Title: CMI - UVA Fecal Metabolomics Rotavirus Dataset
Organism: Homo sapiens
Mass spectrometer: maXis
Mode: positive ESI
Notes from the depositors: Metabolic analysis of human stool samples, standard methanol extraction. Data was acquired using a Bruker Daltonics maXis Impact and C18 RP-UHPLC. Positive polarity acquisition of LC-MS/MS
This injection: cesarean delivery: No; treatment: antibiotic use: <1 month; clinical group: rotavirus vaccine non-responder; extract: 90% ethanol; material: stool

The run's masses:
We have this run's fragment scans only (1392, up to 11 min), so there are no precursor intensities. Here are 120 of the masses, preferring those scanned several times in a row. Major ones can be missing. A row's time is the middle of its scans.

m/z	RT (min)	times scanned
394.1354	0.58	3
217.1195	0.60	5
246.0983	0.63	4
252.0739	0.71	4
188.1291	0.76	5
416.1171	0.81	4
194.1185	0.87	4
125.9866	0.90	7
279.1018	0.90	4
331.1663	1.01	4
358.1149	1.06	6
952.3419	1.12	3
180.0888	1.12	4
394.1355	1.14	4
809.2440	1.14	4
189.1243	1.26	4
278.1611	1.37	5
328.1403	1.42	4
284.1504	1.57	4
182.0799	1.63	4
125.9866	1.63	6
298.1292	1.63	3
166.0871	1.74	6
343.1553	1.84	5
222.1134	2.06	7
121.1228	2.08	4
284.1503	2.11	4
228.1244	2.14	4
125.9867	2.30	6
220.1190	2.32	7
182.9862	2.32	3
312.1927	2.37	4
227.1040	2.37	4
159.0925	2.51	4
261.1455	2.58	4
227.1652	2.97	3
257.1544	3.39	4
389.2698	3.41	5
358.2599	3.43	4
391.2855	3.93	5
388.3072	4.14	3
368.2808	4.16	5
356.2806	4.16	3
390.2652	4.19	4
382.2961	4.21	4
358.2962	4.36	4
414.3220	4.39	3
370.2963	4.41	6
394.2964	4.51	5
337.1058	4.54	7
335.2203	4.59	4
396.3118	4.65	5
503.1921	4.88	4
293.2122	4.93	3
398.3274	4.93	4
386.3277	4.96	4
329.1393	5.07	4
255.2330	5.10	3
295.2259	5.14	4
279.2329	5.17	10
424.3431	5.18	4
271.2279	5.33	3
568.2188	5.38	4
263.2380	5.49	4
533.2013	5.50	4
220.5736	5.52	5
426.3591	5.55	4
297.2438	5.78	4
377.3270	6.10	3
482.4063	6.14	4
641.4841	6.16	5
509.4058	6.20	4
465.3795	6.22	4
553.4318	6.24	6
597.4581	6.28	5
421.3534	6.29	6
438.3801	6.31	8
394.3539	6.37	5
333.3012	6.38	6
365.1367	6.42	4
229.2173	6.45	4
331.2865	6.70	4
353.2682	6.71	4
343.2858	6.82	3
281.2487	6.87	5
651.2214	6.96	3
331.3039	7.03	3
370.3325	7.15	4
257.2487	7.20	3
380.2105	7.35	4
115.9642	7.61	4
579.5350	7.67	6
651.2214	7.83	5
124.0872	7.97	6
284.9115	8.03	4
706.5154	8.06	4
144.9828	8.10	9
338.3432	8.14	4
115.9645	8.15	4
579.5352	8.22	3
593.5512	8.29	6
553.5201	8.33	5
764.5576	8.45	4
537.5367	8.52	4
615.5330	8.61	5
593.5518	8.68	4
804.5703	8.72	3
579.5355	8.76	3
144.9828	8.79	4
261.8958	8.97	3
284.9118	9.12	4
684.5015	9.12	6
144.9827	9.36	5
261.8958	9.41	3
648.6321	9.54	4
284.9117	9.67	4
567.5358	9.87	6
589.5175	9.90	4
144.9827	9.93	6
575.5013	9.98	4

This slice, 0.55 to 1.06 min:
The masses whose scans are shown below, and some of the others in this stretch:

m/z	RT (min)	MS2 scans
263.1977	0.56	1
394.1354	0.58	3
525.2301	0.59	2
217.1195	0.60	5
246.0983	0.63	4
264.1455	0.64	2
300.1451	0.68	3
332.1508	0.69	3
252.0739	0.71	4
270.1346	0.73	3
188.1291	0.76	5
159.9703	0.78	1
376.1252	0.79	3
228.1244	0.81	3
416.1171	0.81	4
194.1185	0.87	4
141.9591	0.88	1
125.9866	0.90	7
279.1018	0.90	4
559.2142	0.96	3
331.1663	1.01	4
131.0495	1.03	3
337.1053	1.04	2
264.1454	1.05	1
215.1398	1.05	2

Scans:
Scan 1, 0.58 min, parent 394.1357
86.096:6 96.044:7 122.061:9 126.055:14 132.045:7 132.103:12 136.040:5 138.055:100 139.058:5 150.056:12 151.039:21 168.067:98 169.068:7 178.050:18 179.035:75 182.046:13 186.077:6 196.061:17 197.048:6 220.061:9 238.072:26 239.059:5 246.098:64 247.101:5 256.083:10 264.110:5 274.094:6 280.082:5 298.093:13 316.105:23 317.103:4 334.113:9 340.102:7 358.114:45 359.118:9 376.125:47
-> Composition C15H24NO11+; not identified further.
Fragment ions:
  376.125 C15H22NO10+
  358.114 C15H20NO9+
  340.102 C15H18NO8+
  334.113 C13H20NO9+
  316.105 C13H18NO8+
  298.093 C13H16NO7+
  280.082 C13H14NO6+
  274.094 C11H16NO7+
  256.083 C11H14NO6+
  246.098 C10H16NO6+
  196.061 C9H10NO4+
  186.077 C8H12NO4+
  182.046 C8H8NO4+
  179.035 C9H7O4+
  178.050 C9H8NO3+
  168.067 C8H10NO3+
  151.039 C8H7O3+
  150.056 C8H8NO2+
  138.055 C7H8NO2+
  136.040 C7H6NO2+
  132.103 C6H14NO2+
  132.045 C8H6NO+
  126.055 C6H8NO2+
  122.061 C7H8NO+
  96.044 C5H6NO+

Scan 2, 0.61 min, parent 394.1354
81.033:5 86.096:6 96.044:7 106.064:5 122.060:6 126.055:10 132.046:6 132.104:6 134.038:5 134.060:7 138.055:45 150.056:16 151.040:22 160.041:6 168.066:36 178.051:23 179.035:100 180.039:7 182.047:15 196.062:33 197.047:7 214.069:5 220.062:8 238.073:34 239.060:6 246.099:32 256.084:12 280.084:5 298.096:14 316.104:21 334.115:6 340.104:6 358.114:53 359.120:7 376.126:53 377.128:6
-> C15H24NO11+; most likely C15H23NO11 as [M+H]+. No structure assigned.
Fragment ions:
  376.126 C15H22NO10+
  358.114 C15H20NO9+
  340.104 C15H18NO8+
  334.115 C13H20NO9+
  316.104 C13H18NO8+
  196.062 C9H10NO4+
  179.035 C9H7O4+
  178.051 C9H8NO3+
  168.066 C8H10NO3+
  150.056 C8H8NO2+
  138.055 C7H8NO2+
  134.060 C8H8NO+
  126.055 C6H8NO2+
  122.060 C7H8NO+
  96.044 C5H6NO+
  86.096 C5H12N+
  81.033 C5H5O+
Chance of each structure for C15H23NO11 [M+H]+:
  CC(=O)NC1C(O)CC(O)(C(=O)O)OC1C(OC(C)=O)C(O)COC(C)=O: 0.08
  CC(=O)NC(C(O)CC(=O)C(=O)O)C(O)C(OC(C)=O)C(O)COC(C)=O: 0.04
  other: 0.88

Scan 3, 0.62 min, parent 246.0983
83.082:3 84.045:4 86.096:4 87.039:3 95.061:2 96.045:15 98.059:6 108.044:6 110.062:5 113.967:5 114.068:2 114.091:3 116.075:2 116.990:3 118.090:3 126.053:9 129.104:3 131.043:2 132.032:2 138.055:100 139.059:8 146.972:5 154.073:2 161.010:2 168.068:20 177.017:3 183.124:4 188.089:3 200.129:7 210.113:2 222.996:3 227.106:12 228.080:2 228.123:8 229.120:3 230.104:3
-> Composition C10H16NO6+; not identified further.
Fragment ions:
  138.055 C7H8NO2+
  108.044 C6H6NO+
  96.045 C5H6NO+
  86.096 C5H12N+
Chance of each structure:
  CC(=O)NC1C(O)OC(COC(C)=O)C(O)C1O as [M+H-H2O]+: 0.22
  CC(=O)NC1C(O)OC(CO)C(OC(C)=O)C1O as [M+H-H2O]+: 0.12
  CC(=O)OC1C(O)C(CO)OC2OC(C)=NC21 as [M+H]+: 0.07
  other: 0.59

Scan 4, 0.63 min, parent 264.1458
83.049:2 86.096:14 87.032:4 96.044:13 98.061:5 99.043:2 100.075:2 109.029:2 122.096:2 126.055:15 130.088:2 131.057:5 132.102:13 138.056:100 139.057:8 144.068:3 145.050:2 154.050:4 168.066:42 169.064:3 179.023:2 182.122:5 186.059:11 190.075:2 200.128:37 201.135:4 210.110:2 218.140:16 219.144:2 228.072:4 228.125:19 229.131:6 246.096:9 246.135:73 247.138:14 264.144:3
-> C11H22NO6+; most likely C11H21NO6 as [M+H]+. No structure assigned.
Fragment ions:
  264.144 C11H22NO6+ (precursor)
  246.135 C11H20NO5+
  218.140 C10H20NO4+
  200.128 C10H18NO3+
  168.066 C8H10NO3+
  138.056 C7H8NO2+
  132.102 C6H14NO2+
  126.055 C6H8NO2+
  98.061 C5H8NO+
  96.044 C5H6NO+
  86.096 C5H12N+
Chance of each structure for C11H21NO6 [M+H]+:
  CC(C)CC(NC(C=O)C(O)C(O)CO)C(=O)O (in silico): 0.07
  CC(C)CC(NCC(=O)C(O)C(O)CO)C(=O)O: 0.04
  other: 0.89

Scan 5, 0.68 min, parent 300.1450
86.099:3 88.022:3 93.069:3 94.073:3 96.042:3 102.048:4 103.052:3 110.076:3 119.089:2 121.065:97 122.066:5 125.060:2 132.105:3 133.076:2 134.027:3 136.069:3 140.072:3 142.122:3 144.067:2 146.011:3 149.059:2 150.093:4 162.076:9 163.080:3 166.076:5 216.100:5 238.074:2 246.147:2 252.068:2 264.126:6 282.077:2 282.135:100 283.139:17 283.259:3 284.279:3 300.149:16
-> C14H22NO6+; most likely C14H21NO6 as [M+H]+. No structure assigned. This scan alone may not settle the call.
Fragment ions:
  282.135 C14H20NO5+
  162.076 C6H12NO4+
  121.065 C8H9O+

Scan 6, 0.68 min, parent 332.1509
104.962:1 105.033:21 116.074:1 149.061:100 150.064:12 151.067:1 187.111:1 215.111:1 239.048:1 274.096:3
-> [M+NH4]+ of C18H18O5: Diethylene glycol dibenzoate, O=C(OCCOCCOC(=O)c1ccccc1)c1ccccc1.
Fragment ions:
  149.061 C9H9O2+ (*CCOC(=O)c1ccccc1)
  105.033 C7H5O+ benzoyl
Chance of each structure for C18H18O5 [M+NH4]+:
  Diethylene glycol dibenzoate, O=C(OCCOCCOC(=O)c1ccccc1)c1ccccc1: 0.97
  other: 0.03

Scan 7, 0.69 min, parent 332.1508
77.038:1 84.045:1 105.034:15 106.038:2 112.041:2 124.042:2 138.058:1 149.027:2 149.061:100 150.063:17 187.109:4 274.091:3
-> [M+NH4]+ of C18H18O5: Diethylene glycol dibenzoate, O=C(OCCOCCOC(=O)c1ccccc1)c1ccccc1.
Fragment ions:
  149.061 C9H9O2+ (*CCOC(=O)c1ccccc1)
  105.034 C7H5O+ benzoyl
Chance of each structure for C18H18O5 [M+NH4]+:
  Diethylene glycol dibenzoate, O=C(OCCOCCOC(=O)c1ccccc1)c1ccccc1: 0.97
  other: 0.03

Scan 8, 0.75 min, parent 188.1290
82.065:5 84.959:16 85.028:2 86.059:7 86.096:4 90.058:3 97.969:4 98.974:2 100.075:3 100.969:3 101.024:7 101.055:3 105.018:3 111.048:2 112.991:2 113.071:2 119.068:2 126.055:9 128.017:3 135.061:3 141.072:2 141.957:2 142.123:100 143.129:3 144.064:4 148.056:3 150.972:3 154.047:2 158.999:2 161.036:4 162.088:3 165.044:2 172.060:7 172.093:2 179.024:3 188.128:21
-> C9H18NO3+; most likely C9H17NO3 as [M+H]+. No structure assigned.
Fragment ions:
  188.128 C9H18NO3+ (precursor)
  142.123 C8H16NO+
  126.055 C6H8NO2+
  101.024 C4H5O3+
  86.096 C5H12N+
  86.059 C4H8NO+
  82.065 C5H8N+

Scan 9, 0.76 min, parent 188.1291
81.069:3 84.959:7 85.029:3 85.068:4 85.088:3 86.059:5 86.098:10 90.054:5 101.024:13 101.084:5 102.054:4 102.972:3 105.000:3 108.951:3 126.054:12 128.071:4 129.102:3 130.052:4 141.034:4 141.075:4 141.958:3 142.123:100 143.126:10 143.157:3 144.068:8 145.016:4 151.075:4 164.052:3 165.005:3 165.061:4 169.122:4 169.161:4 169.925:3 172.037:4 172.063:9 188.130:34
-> C9H18NO3+; most likely C9H17NO3 as [M+H]+. No structure assigned.
Fragment ions:
  188.130 C9H18NO3+ (precursor)
  142.123 C8H16NO+
  128.071 C6H10NO2+
  101.024 C4H5O3+
  86.059 C4H8NO+

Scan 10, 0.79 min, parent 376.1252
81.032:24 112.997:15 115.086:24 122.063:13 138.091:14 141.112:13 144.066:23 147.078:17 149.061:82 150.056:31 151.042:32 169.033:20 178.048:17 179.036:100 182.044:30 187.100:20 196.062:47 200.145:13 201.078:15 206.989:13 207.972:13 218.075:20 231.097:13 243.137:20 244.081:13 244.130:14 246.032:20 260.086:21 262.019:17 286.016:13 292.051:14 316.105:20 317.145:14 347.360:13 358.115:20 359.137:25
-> Ion formula probably C15H22NO10+. Another ion of the same compound would help confirm this.

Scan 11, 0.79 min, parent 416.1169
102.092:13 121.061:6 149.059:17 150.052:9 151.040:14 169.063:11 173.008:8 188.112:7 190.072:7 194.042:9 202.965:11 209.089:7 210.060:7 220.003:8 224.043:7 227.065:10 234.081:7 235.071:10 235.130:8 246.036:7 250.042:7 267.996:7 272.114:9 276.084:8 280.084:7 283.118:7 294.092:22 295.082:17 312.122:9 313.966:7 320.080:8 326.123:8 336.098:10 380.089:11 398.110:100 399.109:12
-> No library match. No formula scored well. By mass alone: 102.092 C5H12NO+.

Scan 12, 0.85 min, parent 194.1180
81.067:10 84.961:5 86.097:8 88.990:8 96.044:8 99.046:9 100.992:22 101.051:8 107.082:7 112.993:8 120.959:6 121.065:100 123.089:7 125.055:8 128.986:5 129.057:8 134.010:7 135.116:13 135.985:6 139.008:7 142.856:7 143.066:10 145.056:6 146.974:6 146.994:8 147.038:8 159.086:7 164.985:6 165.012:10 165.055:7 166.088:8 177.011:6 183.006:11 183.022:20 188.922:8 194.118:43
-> Composition C11H16NO2+; not identified further.
Fragment ions:
  194.118 C11H16NO2+ (precursor)
  121.065 C8H9O+
  96.044 C5H6NO+
  86.097 C5H12N+

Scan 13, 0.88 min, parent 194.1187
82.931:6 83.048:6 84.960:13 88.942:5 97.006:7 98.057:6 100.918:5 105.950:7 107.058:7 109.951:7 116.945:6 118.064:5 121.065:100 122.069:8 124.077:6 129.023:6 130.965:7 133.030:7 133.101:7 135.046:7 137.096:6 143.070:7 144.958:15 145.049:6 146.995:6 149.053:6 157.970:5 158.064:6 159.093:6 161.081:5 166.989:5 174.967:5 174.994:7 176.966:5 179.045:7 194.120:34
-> Composition C11H16NO2+; not identified further.
Fragment ions:
  194.120 C11H16NO2+ (precursor)
  137.096 C9H13O+
  133.101 C10H13+
  124.077 C7H10NO+
  121.065 C8H9O+

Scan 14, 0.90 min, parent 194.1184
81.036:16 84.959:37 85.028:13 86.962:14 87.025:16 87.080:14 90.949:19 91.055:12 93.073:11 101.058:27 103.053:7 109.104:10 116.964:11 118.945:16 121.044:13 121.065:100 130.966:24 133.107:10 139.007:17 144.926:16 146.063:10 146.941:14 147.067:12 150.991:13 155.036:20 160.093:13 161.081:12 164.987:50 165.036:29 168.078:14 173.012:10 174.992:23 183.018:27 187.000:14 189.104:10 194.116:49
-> Composition C11H16NO2+; not identified further. Some main peaks are unassigned, so the spectrum may be mixed.

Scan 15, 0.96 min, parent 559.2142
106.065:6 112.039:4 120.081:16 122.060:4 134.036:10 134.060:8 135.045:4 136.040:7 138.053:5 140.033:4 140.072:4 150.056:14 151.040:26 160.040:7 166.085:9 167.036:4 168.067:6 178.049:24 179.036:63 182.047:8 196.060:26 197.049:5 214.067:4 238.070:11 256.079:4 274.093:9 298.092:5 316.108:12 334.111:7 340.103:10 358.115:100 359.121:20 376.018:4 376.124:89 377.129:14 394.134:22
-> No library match. No formula scored well. By mass alone: 120.081 C8H10N+, 106.065 C7H8N+. Often a marker: 120.081 (phenylalanine immonium); isomers are possible.

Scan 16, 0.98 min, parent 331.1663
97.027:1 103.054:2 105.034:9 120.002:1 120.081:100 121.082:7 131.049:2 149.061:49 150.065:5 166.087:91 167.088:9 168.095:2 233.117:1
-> Composition C18H23N2O4+; not identified further.
Fragment ions:
  166.087 C9H12NO2+
  149.061 C9H9O2+
  120.081 C8H10N+
  105.034 C7H5O+

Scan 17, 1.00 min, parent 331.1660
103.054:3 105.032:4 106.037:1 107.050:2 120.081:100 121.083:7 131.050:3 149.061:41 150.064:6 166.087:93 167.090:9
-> Composition C18H23N2O4+; not identified further.
Fragment ions:
  166.087 C9H12NO2+
  149.061 C9H9O2+
  120.081 C8H10N+

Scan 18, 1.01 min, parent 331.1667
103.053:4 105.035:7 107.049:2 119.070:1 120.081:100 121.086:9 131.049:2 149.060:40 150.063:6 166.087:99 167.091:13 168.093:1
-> Composition C18H23N2O4+; not identified further. Class: Carboxylic acids and derivatives.
Fragment ions:
  166.087 C9H12NO2+
  149.060 C9H9O2+
  120.081 C8H10N+
  105.035 C7H5O+

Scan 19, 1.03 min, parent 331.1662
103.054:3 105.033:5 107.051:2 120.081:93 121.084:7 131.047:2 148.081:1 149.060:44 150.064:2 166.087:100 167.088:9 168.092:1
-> Composition C18H23N2O4+; not identified further.
Fragment ions:
  166.087 C9H12NO2+
  149.060 C9H9O2+
  120.081 C8H10N+
  105.033 C7H5O+

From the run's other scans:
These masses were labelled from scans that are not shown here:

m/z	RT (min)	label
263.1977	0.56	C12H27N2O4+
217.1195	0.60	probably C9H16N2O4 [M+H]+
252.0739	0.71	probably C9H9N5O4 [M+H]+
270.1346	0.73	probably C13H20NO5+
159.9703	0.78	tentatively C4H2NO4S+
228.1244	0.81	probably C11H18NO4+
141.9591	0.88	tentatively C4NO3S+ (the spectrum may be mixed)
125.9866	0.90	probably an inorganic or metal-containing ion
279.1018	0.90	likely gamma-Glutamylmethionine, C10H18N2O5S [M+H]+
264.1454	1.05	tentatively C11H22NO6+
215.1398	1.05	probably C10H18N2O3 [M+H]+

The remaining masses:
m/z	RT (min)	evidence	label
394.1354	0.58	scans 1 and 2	probably C15H23NO11 [M+H]+
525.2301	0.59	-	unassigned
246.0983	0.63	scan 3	C10H16NO6+
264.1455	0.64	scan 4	probably C11H21NO6 [M+H]+
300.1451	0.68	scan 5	probably C14H21NO6 [M+H]+
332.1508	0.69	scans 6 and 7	Diethylene glycol dibenzoate, C18H18O5 [M+NH4]+, usually a lab contaminant
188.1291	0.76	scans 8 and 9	probably C9H17NO3 [M+H]+
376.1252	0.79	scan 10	tentatively C15H22NO10+
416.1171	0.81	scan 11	unassigned
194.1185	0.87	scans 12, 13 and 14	C11H16NO2+
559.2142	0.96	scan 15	unassigned
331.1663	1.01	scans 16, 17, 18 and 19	C18H23N2O4+
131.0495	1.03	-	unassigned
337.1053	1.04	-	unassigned